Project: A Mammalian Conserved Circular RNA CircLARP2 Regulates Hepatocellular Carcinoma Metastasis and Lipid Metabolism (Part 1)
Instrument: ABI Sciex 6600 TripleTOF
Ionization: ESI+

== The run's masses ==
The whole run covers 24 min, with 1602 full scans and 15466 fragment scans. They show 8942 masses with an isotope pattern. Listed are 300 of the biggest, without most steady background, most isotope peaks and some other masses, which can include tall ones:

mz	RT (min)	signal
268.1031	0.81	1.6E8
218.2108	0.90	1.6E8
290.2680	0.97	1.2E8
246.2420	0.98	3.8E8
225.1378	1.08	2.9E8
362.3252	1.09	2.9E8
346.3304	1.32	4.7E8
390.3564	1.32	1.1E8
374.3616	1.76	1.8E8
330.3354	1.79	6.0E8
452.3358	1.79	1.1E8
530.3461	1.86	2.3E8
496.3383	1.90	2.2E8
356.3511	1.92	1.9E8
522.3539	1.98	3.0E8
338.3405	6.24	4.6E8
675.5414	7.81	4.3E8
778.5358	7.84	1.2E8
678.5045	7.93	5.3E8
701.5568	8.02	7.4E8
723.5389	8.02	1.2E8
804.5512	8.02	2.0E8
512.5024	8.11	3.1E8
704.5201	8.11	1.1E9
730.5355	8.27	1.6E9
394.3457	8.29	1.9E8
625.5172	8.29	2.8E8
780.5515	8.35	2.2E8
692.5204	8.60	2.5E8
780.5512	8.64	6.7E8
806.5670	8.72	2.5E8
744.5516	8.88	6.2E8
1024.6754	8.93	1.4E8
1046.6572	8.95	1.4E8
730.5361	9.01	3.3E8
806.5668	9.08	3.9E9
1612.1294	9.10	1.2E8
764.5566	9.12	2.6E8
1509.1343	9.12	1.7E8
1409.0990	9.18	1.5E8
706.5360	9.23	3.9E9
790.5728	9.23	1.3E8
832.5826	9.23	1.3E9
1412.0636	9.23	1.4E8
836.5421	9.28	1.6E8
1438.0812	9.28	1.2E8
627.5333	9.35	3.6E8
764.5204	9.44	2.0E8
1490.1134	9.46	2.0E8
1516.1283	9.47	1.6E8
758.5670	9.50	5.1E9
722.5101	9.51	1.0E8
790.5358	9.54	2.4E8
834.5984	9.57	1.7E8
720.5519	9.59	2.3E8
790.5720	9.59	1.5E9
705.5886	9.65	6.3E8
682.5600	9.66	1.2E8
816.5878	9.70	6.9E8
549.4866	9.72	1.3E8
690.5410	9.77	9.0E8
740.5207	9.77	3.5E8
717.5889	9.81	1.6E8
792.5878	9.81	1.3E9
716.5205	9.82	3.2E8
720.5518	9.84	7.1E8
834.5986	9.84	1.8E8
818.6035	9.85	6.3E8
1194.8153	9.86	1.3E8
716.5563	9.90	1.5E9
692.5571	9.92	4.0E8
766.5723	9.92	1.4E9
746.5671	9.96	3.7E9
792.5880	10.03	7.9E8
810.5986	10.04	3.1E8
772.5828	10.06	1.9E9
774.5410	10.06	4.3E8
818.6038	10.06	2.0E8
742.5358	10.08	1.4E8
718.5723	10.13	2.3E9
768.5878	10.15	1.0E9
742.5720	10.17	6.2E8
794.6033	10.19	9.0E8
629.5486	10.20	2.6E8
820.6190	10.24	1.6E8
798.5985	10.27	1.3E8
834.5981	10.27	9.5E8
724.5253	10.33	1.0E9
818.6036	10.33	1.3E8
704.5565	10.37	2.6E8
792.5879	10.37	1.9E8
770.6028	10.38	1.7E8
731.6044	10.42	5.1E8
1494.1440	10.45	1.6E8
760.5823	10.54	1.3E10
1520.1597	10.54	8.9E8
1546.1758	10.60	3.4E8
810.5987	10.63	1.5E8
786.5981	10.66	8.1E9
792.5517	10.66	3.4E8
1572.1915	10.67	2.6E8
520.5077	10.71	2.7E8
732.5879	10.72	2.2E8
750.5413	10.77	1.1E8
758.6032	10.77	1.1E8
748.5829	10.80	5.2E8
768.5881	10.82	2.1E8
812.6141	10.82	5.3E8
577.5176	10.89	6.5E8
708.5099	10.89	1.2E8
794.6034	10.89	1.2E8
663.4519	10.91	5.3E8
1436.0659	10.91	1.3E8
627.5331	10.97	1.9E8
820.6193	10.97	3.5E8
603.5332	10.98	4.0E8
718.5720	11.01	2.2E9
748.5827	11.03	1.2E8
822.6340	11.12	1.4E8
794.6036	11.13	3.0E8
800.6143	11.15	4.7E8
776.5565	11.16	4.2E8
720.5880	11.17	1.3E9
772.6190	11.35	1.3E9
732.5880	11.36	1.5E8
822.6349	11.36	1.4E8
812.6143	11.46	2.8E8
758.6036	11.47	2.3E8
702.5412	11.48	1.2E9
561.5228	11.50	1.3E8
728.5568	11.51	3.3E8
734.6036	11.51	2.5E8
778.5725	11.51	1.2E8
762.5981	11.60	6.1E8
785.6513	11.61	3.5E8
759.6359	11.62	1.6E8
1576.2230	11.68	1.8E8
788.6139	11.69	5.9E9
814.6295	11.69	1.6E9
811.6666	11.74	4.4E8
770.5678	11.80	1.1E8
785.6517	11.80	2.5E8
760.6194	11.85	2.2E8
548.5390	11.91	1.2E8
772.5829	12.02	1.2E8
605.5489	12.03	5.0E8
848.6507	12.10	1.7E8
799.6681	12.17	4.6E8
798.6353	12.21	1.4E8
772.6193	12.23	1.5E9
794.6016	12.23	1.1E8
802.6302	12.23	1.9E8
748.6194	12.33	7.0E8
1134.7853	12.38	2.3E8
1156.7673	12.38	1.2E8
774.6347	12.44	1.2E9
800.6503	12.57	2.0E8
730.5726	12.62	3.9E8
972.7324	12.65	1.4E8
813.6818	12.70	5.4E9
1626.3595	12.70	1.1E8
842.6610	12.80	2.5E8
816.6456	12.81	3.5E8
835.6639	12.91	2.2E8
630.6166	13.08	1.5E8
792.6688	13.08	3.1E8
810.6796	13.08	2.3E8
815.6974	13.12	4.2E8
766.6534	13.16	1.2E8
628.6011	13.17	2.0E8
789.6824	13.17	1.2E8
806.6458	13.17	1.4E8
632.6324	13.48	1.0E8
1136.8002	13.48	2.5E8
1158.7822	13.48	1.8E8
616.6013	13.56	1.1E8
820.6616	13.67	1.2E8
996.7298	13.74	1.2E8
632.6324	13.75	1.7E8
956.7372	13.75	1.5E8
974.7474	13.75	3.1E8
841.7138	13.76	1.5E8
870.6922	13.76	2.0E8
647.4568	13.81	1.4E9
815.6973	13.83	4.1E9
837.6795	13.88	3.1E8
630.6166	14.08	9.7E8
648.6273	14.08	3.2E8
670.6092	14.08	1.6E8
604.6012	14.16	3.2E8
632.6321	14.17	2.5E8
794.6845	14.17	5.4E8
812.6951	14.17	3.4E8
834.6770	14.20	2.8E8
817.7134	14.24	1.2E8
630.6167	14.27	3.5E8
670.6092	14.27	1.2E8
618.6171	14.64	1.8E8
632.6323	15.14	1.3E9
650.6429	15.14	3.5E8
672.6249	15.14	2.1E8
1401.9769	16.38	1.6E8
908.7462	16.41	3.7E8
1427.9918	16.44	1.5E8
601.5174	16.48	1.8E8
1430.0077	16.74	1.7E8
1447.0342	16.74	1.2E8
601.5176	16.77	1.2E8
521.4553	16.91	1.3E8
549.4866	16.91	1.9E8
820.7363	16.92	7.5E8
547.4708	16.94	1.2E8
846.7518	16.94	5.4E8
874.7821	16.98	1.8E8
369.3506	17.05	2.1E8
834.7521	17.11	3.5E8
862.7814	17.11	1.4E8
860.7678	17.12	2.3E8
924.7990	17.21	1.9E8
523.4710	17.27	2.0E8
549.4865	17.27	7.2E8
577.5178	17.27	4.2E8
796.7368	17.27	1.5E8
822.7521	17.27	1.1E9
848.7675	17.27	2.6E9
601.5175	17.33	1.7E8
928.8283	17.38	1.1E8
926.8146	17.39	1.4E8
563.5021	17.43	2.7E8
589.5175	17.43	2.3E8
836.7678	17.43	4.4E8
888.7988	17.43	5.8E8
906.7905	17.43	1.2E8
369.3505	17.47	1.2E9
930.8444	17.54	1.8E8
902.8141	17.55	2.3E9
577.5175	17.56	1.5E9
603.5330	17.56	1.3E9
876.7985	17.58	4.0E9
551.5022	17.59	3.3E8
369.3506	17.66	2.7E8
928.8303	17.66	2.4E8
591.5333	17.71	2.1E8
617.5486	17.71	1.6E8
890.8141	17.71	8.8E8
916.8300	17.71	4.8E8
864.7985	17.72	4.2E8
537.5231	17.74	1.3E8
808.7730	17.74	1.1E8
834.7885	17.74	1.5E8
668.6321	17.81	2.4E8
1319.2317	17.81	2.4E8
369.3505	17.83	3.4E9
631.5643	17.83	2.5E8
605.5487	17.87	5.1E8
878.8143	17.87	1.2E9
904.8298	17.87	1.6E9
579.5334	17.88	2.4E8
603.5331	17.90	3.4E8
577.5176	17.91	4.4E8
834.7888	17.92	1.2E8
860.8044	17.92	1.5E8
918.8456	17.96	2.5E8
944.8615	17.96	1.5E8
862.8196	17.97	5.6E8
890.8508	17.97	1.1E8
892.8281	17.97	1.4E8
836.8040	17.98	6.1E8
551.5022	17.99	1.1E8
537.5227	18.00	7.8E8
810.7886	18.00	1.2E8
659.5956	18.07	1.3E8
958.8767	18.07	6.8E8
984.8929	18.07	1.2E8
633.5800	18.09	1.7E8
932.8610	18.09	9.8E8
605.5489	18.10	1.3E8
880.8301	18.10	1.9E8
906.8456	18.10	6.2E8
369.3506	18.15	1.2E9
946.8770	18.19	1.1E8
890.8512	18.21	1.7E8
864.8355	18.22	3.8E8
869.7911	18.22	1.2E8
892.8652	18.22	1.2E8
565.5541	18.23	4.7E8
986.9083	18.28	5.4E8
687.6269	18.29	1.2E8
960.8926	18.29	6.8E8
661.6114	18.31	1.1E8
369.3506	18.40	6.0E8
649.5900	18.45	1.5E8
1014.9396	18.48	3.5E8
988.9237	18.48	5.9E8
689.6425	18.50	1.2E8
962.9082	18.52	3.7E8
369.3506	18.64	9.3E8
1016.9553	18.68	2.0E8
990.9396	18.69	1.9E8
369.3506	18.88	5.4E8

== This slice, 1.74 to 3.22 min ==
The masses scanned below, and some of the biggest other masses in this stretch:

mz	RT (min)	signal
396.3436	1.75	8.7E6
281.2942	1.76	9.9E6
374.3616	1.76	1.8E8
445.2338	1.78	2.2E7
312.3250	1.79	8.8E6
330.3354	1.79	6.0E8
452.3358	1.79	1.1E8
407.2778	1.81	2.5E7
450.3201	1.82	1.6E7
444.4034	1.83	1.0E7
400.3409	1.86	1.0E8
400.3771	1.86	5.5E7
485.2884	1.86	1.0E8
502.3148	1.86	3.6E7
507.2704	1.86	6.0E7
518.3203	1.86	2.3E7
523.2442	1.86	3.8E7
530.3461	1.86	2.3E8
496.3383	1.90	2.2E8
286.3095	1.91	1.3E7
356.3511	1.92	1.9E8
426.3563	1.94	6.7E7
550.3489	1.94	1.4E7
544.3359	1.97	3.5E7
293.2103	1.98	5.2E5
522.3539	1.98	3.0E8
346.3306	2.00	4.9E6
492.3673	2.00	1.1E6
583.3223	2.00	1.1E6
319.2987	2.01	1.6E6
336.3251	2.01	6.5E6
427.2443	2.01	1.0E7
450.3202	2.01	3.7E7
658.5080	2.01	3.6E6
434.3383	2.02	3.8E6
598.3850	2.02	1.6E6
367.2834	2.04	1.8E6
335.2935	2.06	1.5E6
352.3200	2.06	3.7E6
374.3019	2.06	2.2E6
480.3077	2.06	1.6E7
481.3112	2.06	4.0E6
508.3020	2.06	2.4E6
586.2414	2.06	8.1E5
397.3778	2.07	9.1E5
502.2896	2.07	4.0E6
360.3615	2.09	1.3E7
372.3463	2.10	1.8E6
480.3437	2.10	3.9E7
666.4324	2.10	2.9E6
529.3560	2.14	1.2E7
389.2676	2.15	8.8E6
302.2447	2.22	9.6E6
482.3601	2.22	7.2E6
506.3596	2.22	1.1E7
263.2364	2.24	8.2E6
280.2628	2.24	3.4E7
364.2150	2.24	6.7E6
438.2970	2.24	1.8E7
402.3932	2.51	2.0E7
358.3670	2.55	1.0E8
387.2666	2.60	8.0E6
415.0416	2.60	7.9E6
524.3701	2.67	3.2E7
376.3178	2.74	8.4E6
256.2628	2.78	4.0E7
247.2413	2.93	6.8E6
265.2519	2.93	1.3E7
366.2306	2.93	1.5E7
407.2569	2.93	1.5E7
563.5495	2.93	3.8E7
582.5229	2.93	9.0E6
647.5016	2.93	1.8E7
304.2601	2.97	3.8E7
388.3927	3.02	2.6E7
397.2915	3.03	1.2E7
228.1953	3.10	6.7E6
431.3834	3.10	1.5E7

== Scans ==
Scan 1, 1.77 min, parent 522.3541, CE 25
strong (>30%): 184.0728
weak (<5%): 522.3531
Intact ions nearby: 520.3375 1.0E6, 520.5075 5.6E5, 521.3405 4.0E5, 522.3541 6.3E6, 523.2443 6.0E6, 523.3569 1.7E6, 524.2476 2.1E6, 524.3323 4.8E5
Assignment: Composition C26H53NO7P+; not identified further. (p = 1.00). Likely class: Glycerophospholipids.
Peaks: 522.3531 C26H53NO7P+ precursor; 184.0728 C5H15NO4P+

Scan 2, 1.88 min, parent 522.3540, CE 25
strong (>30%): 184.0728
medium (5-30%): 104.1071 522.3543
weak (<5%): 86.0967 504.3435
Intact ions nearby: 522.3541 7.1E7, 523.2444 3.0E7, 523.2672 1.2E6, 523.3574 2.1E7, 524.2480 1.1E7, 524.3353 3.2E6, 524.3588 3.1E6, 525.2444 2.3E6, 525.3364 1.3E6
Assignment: Fragments are those of a lysophosphatidylcholine. Mass fits LPC 18:1, C26H52NO7P, as [M+H]+. Double-bond position and branching are not determined.
Peaks: 522.3543 C26H53NO7P+ precursor; 504.3435 C26H51NO6P+ loss of H2O; 184.0728 C5H15NO4P+; 104.1071 C5H14NO+

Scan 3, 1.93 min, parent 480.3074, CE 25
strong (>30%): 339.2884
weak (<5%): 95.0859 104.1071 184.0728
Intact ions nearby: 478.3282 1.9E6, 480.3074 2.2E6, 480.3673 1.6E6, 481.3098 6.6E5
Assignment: Level 3: LPE 18:1 | C23H46NO7P | [M+H]+.
Peaks: 339.2884 C21H39O3+

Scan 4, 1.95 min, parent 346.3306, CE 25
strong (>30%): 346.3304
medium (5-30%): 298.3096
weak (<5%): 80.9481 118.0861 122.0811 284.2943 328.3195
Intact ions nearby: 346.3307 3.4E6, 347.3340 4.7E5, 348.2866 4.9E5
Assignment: Composition C20H44NO3+; not identified further. (p = 1.00). Likely class: Organonitrogen compounds.
Possible structures for C20H44NO3 [M]+ (probability): CCCCCCCCCCCCCCCC[N+](O)(CCO)CCO (in silico) 0.18; none of these 0.82
Peaks: 346.3304 C20H44NO3+ precursor; 298.3096 C19H40NO+ loss of CH4O2; 284.2943 C18H38NO+ loss of C2H6O2; 122.0811 C4H12NO3+; 118.0861 C5H12NO2+

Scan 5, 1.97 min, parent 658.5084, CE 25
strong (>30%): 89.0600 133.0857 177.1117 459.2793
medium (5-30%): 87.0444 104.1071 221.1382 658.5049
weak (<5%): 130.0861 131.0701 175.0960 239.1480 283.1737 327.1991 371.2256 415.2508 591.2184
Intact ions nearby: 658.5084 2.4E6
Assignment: Composition C33H72NO11+; not identified further. (p = 0.97). Likely class: Organooxygen compounds.
Peaks: 658.5049 C33H72NO11+ precursor; 459.2793 C20H43O11+; 221.1382 C10H21O5+; 177.1117 C8H17O4+; 133.0857 C6H13O3+; 131.0701 C6H11O3+; 89.0600 C4H9O2+; 87.0444 C4H7O2+

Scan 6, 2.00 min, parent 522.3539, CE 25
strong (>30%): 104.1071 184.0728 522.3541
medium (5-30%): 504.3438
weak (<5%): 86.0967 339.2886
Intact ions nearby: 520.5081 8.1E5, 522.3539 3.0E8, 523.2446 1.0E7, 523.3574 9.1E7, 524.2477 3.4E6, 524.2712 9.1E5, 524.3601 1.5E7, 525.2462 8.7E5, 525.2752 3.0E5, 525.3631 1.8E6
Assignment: Lipid: LPC 18:1 (C26H52NO7P, [M+H]+).
Peaks: 522.3541 C26H53NO7P+ precursor; 504.3438 C26H51NO6P+ loss of H2O; 184.0728 C5H15NO4P+; 104.1071 C5H14NO+; 86.0967 C5H12N+

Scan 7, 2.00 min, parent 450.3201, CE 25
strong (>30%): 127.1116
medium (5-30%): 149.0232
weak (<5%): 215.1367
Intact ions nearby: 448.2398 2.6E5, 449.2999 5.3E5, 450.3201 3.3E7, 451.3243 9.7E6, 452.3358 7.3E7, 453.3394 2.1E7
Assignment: Composition C26H44NO5+; not identified further. (p = 0.95).
Peaks: 149.0232 C8H5O3+; 127.1116 C8H15O+

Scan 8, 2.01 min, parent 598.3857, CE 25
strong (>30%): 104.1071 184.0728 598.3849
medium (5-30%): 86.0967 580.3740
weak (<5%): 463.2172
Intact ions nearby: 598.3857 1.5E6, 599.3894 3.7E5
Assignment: Lipid: LPC 24:5 (C32H56NO7P, [M+H]+).
Peaks: 598.3849 C32H57NO7P+ precursor; 184.0728 C5H15NO4P+; 104.1071 C5H14NO+; 86.0967 C5H12N+

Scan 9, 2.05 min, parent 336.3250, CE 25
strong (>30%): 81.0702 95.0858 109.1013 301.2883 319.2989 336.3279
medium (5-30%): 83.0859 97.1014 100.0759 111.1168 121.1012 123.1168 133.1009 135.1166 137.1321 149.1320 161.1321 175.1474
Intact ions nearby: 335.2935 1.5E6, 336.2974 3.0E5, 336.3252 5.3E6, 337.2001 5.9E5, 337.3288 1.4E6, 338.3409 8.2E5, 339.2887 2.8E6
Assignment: Composition C22H42NO+; not identified further. (p = 0.98).
Peaks: 336.3279 C22H42NO+ precursor; 319.2989 C22H39O+ loss of NH3; 301.2883 C22H37+ loss of H2O + NH3; 175.1474 C13H19+; 161.1321 C12H17+; 149.1320 C11H17+; 137.1321 C10H17+; 135.1166 C10H15+; 133.1009 C10H13+; 123.1168 C9H15+; 121.1012 C9H13+; 111.1168 C8H15+; 109.1013 C8H13+; 100.0759 C5H10NO+; 97.1014 C7H13+; 95.0858 C7H11+; 83.0859 C6H11+; 81.0702 C6H9+

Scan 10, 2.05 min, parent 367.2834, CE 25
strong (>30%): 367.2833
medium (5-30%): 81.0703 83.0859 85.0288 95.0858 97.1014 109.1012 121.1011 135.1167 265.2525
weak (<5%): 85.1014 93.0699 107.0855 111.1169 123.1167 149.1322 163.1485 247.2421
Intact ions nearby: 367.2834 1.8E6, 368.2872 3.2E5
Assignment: Composition C22H39O4+; not identified further. (p = 0.99).
Peaks: 367.2833 C22H39O4+ precursor; 265.2525 C18H33O+; 247.2421 C18H31+; 163.1485 C12H19+; 149.1322 C11H17+; 135.1167 C10H15+; 123.1167 C9H15+; 121.1011 C9H13+; 111.1169 C8H15+; 109.1012 C8H13+; 107.0855 C8H11+; 97.1014 C7H13+; 95.0858 C7H11+; 93.0699 C7H9+; 85.1014 C6H13+; 85.0288 C4H5O2+; 83.0859 C6H11+; 81.0703 C6H9+

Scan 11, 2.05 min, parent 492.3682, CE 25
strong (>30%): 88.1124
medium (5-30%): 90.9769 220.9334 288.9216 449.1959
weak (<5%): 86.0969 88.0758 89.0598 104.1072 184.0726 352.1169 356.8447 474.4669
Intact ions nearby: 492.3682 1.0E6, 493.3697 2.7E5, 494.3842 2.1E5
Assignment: Small ions: 88.1124 C5H14N+. Ranked ion formulas (unconfirmed): C29H50NO5+ 0.29.

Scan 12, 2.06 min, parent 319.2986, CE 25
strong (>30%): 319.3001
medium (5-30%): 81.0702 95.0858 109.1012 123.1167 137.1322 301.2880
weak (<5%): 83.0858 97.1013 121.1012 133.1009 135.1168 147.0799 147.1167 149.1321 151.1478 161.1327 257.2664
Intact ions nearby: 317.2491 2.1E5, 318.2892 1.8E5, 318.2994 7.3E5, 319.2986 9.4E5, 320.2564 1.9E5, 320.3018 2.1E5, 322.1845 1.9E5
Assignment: Appears at about the same time as scan 9, which has this ion among its fragments, so it may be a piece broken off in the ion source. Going by this scan only: Composition C22H39O+; not identified further. (p = 1.00). Likely class: Fatty Acyls.
Peaks: 319.3001 C22H39O+ precursor; 161.1327 C12H17+; 151.1478 C11H19+; 149.1321 C11H17+; 147.1167 C11H15+; 137.1322 C10H17+; 135.1168 C10H15+; 133.1009 C10H13+; 123.1167 C9H15+; 121.1012 C9H13+; 109.1012 C8H13+; 97.1013 C7H13+; 95.0858 C7H11+; 83.0858 C6H11+; 81.0702 C6H9+

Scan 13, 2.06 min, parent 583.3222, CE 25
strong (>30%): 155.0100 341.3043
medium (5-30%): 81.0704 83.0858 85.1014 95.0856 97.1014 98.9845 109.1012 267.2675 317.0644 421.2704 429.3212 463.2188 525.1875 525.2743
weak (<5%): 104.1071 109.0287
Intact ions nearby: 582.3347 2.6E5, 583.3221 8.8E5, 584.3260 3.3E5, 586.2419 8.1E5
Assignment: Likely the lipid LPI 18:0 (C27H53O12P, [M+H-H2O]+). (p = 0.79).
Peaks: 429.3212 C24H45O6+; 421.2704 C21H42O6P+; 341.3043 C21H41O3+; 267.2675 C18H35O+; 155.0100 C3H8O5P+; 109.1012 C8H13+; 109.0287 C6H5O2+; 98.9845 H4O4P+; 97.1014 C7H13+; 95.0856 C7H11+; 85.1014 C6H13+; 83.0858 C6H11+; 81.0704 C6H9+

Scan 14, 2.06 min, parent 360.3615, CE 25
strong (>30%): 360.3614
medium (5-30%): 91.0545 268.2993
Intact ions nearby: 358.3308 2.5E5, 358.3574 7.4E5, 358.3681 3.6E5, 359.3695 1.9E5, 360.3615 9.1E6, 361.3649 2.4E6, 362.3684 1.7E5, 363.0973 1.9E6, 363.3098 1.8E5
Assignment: [M]+ of C25H46N: Cetalkonium, CCCCCCCCCCCCCCCC[N+](C)(C)Cc1ccccc1, or an isomer much like it. (p = 0.93). Likely class: Benzene and substituted derivatives.
Peaks: 360.3614 C25H46N+ precursor; 268.2993 C18H38N+ loss of C7H8; 91.0545 C7H7+

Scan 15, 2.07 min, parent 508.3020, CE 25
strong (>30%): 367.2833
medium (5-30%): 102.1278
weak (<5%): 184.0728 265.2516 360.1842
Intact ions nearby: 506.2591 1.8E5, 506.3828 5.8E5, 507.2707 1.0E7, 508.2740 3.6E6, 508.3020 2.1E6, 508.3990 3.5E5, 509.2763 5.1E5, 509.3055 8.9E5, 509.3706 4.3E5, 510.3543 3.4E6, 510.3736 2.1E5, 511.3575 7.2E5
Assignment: Likely formula C24H46NO8P ([M+H]+, ion C24H47NO8P+). (p = 0.96). Likely class: Glycerophospholipids.
Possible structures for C24H46NO8P [M+H]+ (probability): CCCCCCCCC=CCCCCCCCC(=O)OCC(COP(=O)(O)OCCN)OC=O (in silico) 0.07; CCCCCCCCC=CCCCCCCCC(=O)OC(COC=O)COP(=O)(O)OCCN (in silico) 0.04; none of these 0.89
Peaks: 367.2833 C22H39O4+; 102.1278 C6H16N+

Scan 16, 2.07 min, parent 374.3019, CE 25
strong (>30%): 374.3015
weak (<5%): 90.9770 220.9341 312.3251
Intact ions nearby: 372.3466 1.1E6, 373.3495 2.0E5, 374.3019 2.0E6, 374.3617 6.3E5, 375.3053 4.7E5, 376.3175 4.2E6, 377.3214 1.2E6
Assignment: Composition C22H41NNaO2+; not identified further. Another ion of the same compound would help confirm this.

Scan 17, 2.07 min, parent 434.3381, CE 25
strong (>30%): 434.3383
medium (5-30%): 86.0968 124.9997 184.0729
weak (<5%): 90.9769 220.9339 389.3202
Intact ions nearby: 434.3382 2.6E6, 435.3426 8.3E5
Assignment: Likely formula C23H48NO4P ([M+H]+, ion C23H49NO4P+). (p = 0.81). Likely class: Organonitrogen compounds.
Peaks: 434.3383 C23H49NO4P+ precursor; 184.0729 C5H15NO4P+; 124.9997 C2H6O4P+; 86.0968 C5H12N+

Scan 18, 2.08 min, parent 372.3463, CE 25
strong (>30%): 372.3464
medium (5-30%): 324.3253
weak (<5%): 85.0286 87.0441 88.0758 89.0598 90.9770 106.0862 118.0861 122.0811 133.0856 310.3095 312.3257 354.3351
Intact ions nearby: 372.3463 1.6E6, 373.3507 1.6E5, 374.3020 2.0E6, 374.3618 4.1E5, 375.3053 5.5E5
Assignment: [M+H]+ of C22H45NO3; a weak lead is N,N-bis(2-hydroxyethyl)octadec-9-en-1-amine oxide, CCCCCCCCC=CCCCCCCCC[N+]([O-])(CCO)CCO or something close to it. (p = 0.53).
Peaks: 372.3464 C22H46NO3+ precursor; 324.3253 C21H42NO+ loss of CH4O2; 312.3257 C20H42NO+ loss of C2H4O2; 122.0811 C4H12NO3+; 118.0861 C5H12NO2+; 106.0862 C4H12NO2+; 88.0758 C4H10NO+; 87.0441 C4H7O2+; 85.0286 C4H5O2+

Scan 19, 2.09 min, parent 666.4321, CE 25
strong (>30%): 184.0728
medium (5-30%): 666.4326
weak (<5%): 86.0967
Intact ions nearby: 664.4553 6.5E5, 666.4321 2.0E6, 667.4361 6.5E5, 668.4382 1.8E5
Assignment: Composition C33H65NO10P+; not identified further. (p = 0.95). Likely class: Glycerophospholipids.
Peaks: 666.4326 C33H65NO10P+ precursor; 184.0728 C5H15NO4P+

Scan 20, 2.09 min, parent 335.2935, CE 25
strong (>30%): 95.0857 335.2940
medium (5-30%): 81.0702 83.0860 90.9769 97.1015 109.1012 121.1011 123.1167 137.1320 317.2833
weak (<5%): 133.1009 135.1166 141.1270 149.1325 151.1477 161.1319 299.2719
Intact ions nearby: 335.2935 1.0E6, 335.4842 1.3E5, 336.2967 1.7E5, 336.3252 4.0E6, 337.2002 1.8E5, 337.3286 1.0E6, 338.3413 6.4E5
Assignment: Composition C22H39O2+; not identified further. (p = 1.00).
Peaks: 335.2940 C22H39O2+ precursor; 317.2833 C22H37O+ loss of H2O; 161.1319 C12H17+; 151.1477 C11H19+; 149.1325 C11H17+; 141.1270 C9H17O+; 137.1320 C10H17+; 135.1166 C10H15+; 133.1009 C10H13+; 123.1167 C9H15+; 121.1011 C9H13+; 109.1012 C8H13+; 97.1015 C7H13+; 95.0857 C7H11+; 83.0860 C6H11+; 81.0702 C6H9+

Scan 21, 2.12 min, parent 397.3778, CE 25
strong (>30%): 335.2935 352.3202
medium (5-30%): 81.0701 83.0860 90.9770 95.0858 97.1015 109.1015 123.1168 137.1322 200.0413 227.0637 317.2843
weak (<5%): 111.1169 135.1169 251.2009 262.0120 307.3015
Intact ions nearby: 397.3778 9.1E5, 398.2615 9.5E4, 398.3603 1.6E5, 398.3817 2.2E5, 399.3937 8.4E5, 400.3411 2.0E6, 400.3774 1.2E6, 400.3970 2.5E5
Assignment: Ion formula probably C24H49N2O2+. Another ion of the same compound would help confirm this. (p = 0.84).
Peaks: 352.3202 C22H42NO2+ loss of C2H7N; 137.1322 C10H17+; 135.1169 C10H15+; 123.1168 C9H15+; 111.1169 C8H15+; 109.1015 C8H13+; 97.1015 C7H13+; 95.0858 C7H11+; 83.0860 C6H11+; 81.0701 C6H9+

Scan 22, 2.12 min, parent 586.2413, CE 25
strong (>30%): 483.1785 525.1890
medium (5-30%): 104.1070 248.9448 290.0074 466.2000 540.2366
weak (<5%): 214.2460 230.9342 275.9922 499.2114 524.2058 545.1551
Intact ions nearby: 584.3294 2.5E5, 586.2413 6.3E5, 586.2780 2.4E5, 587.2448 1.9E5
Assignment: Precursor loses CH2O2 to 540.2366. Small ions: 104.1070 C5H14NO+. Ranked ion formulas (unconfirmed): C26H40N3O10S+ 0.35.

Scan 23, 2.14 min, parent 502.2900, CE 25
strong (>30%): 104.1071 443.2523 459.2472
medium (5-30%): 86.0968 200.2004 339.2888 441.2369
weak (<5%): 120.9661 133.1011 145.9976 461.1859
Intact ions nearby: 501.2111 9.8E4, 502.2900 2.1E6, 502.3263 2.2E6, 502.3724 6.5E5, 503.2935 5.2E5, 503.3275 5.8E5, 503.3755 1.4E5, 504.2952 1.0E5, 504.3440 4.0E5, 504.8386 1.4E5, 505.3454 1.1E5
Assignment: This mass peaks at the same time as that of scan 3, and the two masses fit one molecule, C23H46NO7P, as [M+H]+ there and [M+Na]+ here. Likely the lipid LPE 18:1 (C23H46NO7P, [M+Na]+). (p = 0.85) The spectrum may be mixed.
Peaks: 459.2472 C21H41NaO7P+ loss of C2H5N; 443.2523 C21H41NaO6P+ loss of C2H5NO; 441.2369 C21H39NaO6P+ loss of C2H7NO; 339.2888 C21H39O3+; 200.2004 C12H26NO+; 104.1071 C5H14NO+; 86.0968 C5H12N+

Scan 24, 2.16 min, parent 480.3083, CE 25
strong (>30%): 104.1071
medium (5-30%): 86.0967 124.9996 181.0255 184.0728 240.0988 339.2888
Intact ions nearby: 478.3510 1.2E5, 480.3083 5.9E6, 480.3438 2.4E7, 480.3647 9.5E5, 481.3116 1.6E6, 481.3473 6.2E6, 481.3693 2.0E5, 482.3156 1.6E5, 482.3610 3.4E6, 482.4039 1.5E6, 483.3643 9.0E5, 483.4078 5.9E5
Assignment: Composition C23H47NO7P+; not identified further. (p = 0.91) Likely class: Glycerophospholipids. A better scan would help confirm this. The spectrum may be mixed.
Peaks: 339.2888 C21H39O3+; 240.0988 C8H19NO5P+; 184.0728 C5H15NO4P+; 181.0255 C5H10O5P+; 124.9996 C2H6O4P+; 104.1071 C5H14NO+; 86.0967 C5H12N+

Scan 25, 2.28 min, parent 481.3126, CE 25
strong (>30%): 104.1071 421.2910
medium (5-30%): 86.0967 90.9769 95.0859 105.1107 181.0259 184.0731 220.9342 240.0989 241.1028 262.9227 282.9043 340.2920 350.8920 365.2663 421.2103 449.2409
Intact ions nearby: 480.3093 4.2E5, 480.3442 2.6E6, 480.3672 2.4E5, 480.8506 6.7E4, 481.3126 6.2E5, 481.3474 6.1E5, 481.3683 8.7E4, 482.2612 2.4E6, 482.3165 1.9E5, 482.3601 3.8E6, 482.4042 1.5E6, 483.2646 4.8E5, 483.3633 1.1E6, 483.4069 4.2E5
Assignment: Small ions: 104.1071 C5H14NO+, 95.0859 C7H11+, 86.0967 C5H12N+. Commonly read as 104.1071 (choline), though other structures fit. The spectrum may be mixed.

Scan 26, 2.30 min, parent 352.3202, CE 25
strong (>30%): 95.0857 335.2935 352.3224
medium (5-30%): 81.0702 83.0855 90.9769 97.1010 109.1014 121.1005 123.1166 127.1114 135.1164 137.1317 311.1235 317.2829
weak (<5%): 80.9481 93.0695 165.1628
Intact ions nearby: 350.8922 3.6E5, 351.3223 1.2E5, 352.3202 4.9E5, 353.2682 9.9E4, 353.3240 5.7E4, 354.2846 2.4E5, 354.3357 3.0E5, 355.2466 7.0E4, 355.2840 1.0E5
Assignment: Likely formula C22H38O2 ([M+NH4]+, ion C22H42NO2+). (p = 0.87). Likely class: Fatty Acyls.
Peaks: 352.3224 C22H42NO2+ precursor; 335.2935 C22H39O2+ loss of NH3; 137.1317 C10H17+; 135.1164 C10H15+; 127.1114 C8H15O+; 123.1166 C9H15+; 121.1005 C9H13+; 109.1014 C8H13+; 97.1010 C7H13+; 95.0857 C7H11+; 93.0695 C7H9+; 83.0855 C6H11+; 81.0702 C6H9+

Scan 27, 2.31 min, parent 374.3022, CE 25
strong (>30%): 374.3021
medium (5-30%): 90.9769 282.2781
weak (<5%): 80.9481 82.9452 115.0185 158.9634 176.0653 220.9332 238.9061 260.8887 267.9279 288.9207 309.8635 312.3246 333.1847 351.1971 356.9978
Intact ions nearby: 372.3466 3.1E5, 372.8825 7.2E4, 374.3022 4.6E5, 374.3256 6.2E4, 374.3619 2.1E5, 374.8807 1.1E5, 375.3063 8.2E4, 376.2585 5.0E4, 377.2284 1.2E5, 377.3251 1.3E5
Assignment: Composition C22H41NNaO2+; not identified further. Another ion of the same compound would help confirm this.

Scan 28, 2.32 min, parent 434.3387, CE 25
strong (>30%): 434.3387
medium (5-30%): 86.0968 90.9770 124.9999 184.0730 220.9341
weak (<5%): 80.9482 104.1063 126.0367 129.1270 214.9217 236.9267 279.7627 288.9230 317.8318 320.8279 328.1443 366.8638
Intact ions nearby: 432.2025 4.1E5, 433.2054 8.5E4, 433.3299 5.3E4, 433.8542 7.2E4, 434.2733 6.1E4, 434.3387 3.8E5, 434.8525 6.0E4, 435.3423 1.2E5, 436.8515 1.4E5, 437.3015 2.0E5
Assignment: Likely formula C23H48NO4P ([M+H]+, ion C23H49NO4P+). (p = 0.93). Likely class: Organonitrogen compounds.
Peaks: 434.3387 C23H49NO4P+ precursor; 184.0730 C5H15NO4P+; 129.1270 C8H17O+; 124.9999 C2H6O4P+; 104.1063 C5H14NO+; 86.0968 C5H12N+

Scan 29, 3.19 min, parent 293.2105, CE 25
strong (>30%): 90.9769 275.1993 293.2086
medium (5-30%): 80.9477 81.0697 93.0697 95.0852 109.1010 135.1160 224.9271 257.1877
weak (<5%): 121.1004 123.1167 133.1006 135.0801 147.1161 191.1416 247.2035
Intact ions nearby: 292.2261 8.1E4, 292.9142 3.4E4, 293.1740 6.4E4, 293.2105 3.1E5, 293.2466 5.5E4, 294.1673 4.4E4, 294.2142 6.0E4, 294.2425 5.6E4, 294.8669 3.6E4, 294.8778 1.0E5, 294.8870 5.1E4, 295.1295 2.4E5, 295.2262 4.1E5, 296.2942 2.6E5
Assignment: Small ions: 135.0801 C9H11O+, 123.1167 C9H15+, 109.1010 C8H13+, 95.0852 C7H11+, 93.0697 C7H9+, 81.0697 C6H9+.

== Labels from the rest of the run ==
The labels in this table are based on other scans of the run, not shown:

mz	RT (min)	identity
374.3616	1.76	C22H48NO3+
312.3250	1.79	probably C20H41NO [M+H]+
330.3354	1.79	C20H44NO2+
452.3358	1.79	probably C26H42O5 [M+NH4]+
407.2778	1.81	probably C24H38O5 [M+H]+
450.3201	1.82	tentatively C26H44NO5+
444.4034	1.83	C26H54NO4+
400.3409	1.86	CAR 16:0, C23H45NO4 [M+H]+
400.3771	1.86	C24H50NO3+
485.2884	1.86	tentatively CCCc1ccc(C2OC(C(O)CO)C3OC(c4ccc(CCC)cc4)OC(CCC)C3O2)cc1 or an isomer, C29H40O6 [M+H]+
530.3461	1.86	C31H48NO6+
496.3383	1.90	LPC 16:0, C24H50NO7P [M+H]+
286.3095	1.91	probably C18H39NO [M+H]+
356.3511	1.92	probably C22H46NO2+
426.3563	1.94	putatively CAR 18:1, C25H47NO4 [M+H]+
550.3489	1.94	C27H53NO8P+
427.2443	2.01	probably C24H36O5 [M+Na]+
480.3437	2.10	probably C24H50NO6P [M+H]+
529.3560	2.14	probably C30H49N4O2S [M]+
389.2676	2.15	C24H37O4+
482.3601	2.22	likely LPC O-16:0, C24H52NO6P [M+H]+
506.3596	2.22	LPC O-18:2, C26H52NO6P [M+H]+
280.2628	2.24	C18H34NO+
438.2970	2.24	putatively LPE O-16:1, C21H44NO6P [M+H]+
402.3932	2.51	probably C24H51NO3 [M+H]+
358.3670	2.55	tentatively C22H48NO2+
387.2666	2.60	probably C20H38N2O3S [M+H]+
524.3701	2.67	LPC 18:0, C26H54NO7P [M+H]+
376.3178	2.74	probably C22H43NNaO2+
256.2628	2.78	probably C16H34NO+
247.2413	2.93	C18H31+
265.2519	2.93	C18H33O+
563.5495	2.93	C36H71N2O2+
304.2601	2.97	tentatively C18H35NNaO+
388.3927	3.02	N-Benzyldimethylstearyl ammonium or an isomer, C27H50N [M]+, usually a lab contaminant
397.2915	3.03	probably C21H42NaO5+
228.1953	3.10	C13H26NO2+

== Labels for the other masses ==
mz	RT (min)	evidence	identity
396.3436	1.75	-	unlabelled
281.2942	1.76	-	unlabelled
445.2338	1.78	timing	probably [M+K]+ of the molecule that gives 407.2778 (C24H38O5)
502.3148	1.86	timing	probably [M+NH4]+ of the molecule that gives 485.2884 (C29H40O6)
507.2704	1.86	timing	probably [M+Na]+ of the molecule that gives 485.2884 (C29H40O6)
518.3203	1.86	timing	probably [M+Na]+ of the molecule that gives 496.3383 (LPC 16:0)
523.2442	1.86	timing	probably [M+K]+ of the molecule that gives 485.2884 (C29H40O6)
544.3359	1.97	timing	probably [M+Na]+ of the molecule that gives 522.3539 (LPC 18:1)
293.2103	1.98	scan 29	unlabelled
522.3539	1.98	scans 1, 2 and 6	LPC 18:1, C26H52NO7P [M+H]+
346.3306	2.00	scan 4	C20H44NO3+
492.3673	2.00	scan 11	unlabelled
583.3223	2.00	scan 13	likely LPI 18:0, C27H53O12P [M+H-H2O]+
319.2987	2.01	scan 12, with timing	C22H39O+, probably an in-source fragment of the molecule that gives 336.3251 (C22H42NO+)
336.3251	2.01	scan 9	C22H42NO+
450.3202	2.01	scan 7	C26H44NO5+
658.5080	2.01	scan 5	C33H72NO11+
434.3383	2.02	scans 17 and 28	probably C23H48NO4P [M+H]+
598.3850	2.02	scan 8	LPC 24:5, C32H56NO7P [M+H]+
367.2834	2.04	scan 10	C22H39O4+
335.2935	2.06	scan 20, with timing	probably [M+H]+ of the molecule that gives 352.3200 (C22H38O2)
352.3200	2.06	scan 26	probably C22H38O2 [M+NH4]+
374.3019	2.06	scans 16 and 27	probably C22H41NNaO2+
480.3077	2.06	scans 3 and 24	LPE 18:1, C23H46NO7P [M+H]+
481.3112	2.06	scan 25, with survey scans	probably an isotope peak of 480.3077
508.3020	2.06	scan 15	probably C24H46NO8P [M+H]+
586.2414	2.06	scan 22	unlabelled
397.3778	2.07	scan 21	tentatively C24H49N2O2+
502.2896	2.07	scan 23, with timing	probably [M+Na]+ of the molecule that gives 480.3077 (LPE 18:1)
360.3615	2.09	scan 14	Cetalkonium or an isomer, C25H46N [M]+, usually a lab contaminant
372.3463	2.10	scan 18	tentatively N,N-bis(2-hydroxyethyl)octadec-9-en-1-amine oxide or an isomer, C22H45NO3 [M+H]+, usually a lab contaminant
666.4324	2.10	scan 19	C33H65NO10P+
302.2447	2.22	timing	probably [M+Na]+ of the molecule that gives 280.2628 (C18H33NO)
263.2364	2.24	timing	probably [M+H-NH3]+ of the molecule that gives 280.2628 (C18H33NO)
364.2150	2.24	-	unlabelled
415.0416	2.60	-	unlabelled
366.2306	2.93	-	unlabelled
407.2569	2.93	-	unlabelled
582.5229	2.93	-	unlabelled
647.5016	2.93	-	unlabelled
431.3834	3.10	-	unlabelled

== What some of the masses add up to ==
- At 1.81 min, 2 masses probably come from one molecule, C24H38O5: 407.2778 [M+H]+ and 445.2338 [M+K]+.
- At 1.86 min, 4 masses probably come from one molecule, tentatively CCCc1ccc(C2OC(C(O)CO)C3OC(c4ccc(CCC)cc4)OC(CCC)C3O2)cc1 or an isomer (C29H40O6): 485.2884 [M+H]+, 507.2704 [M+Na]+, 502.3148 [M+NH4]+ and 523.2442 [M+K]+.
- At 1.90 min, 2 masses probably come from one molecule, LPC 16:0 (C24H50NO7P): 496.3383 [M+H]+ and 518.3203 [M+Na]+.
- At 1.98 min, 2 masses probably come from one molecule, LPC 18:1 (C26H52NO7P): 522.3539 [M+H]+ and 544.3359 [M+Na]+.
- At 2.06 min, 2 masses probably come from one molecule, LPE 18:1 (C23H46NO7P): 480.3077 [M+H]+ and 502.2896 [M+Na]+.
- At 2.06 min, 2 masses probably come from one molecule, C22H38O2: 352.3200 [M+NH4]+ and 335.2935 [M+H]+.
- At 2.24 min, 3 masses probably come from one molecule, C18H33NO: 280.2628 [M+H]+, 302.2447 [M+Na]+ and 263.2364 [M+H-NH3]+.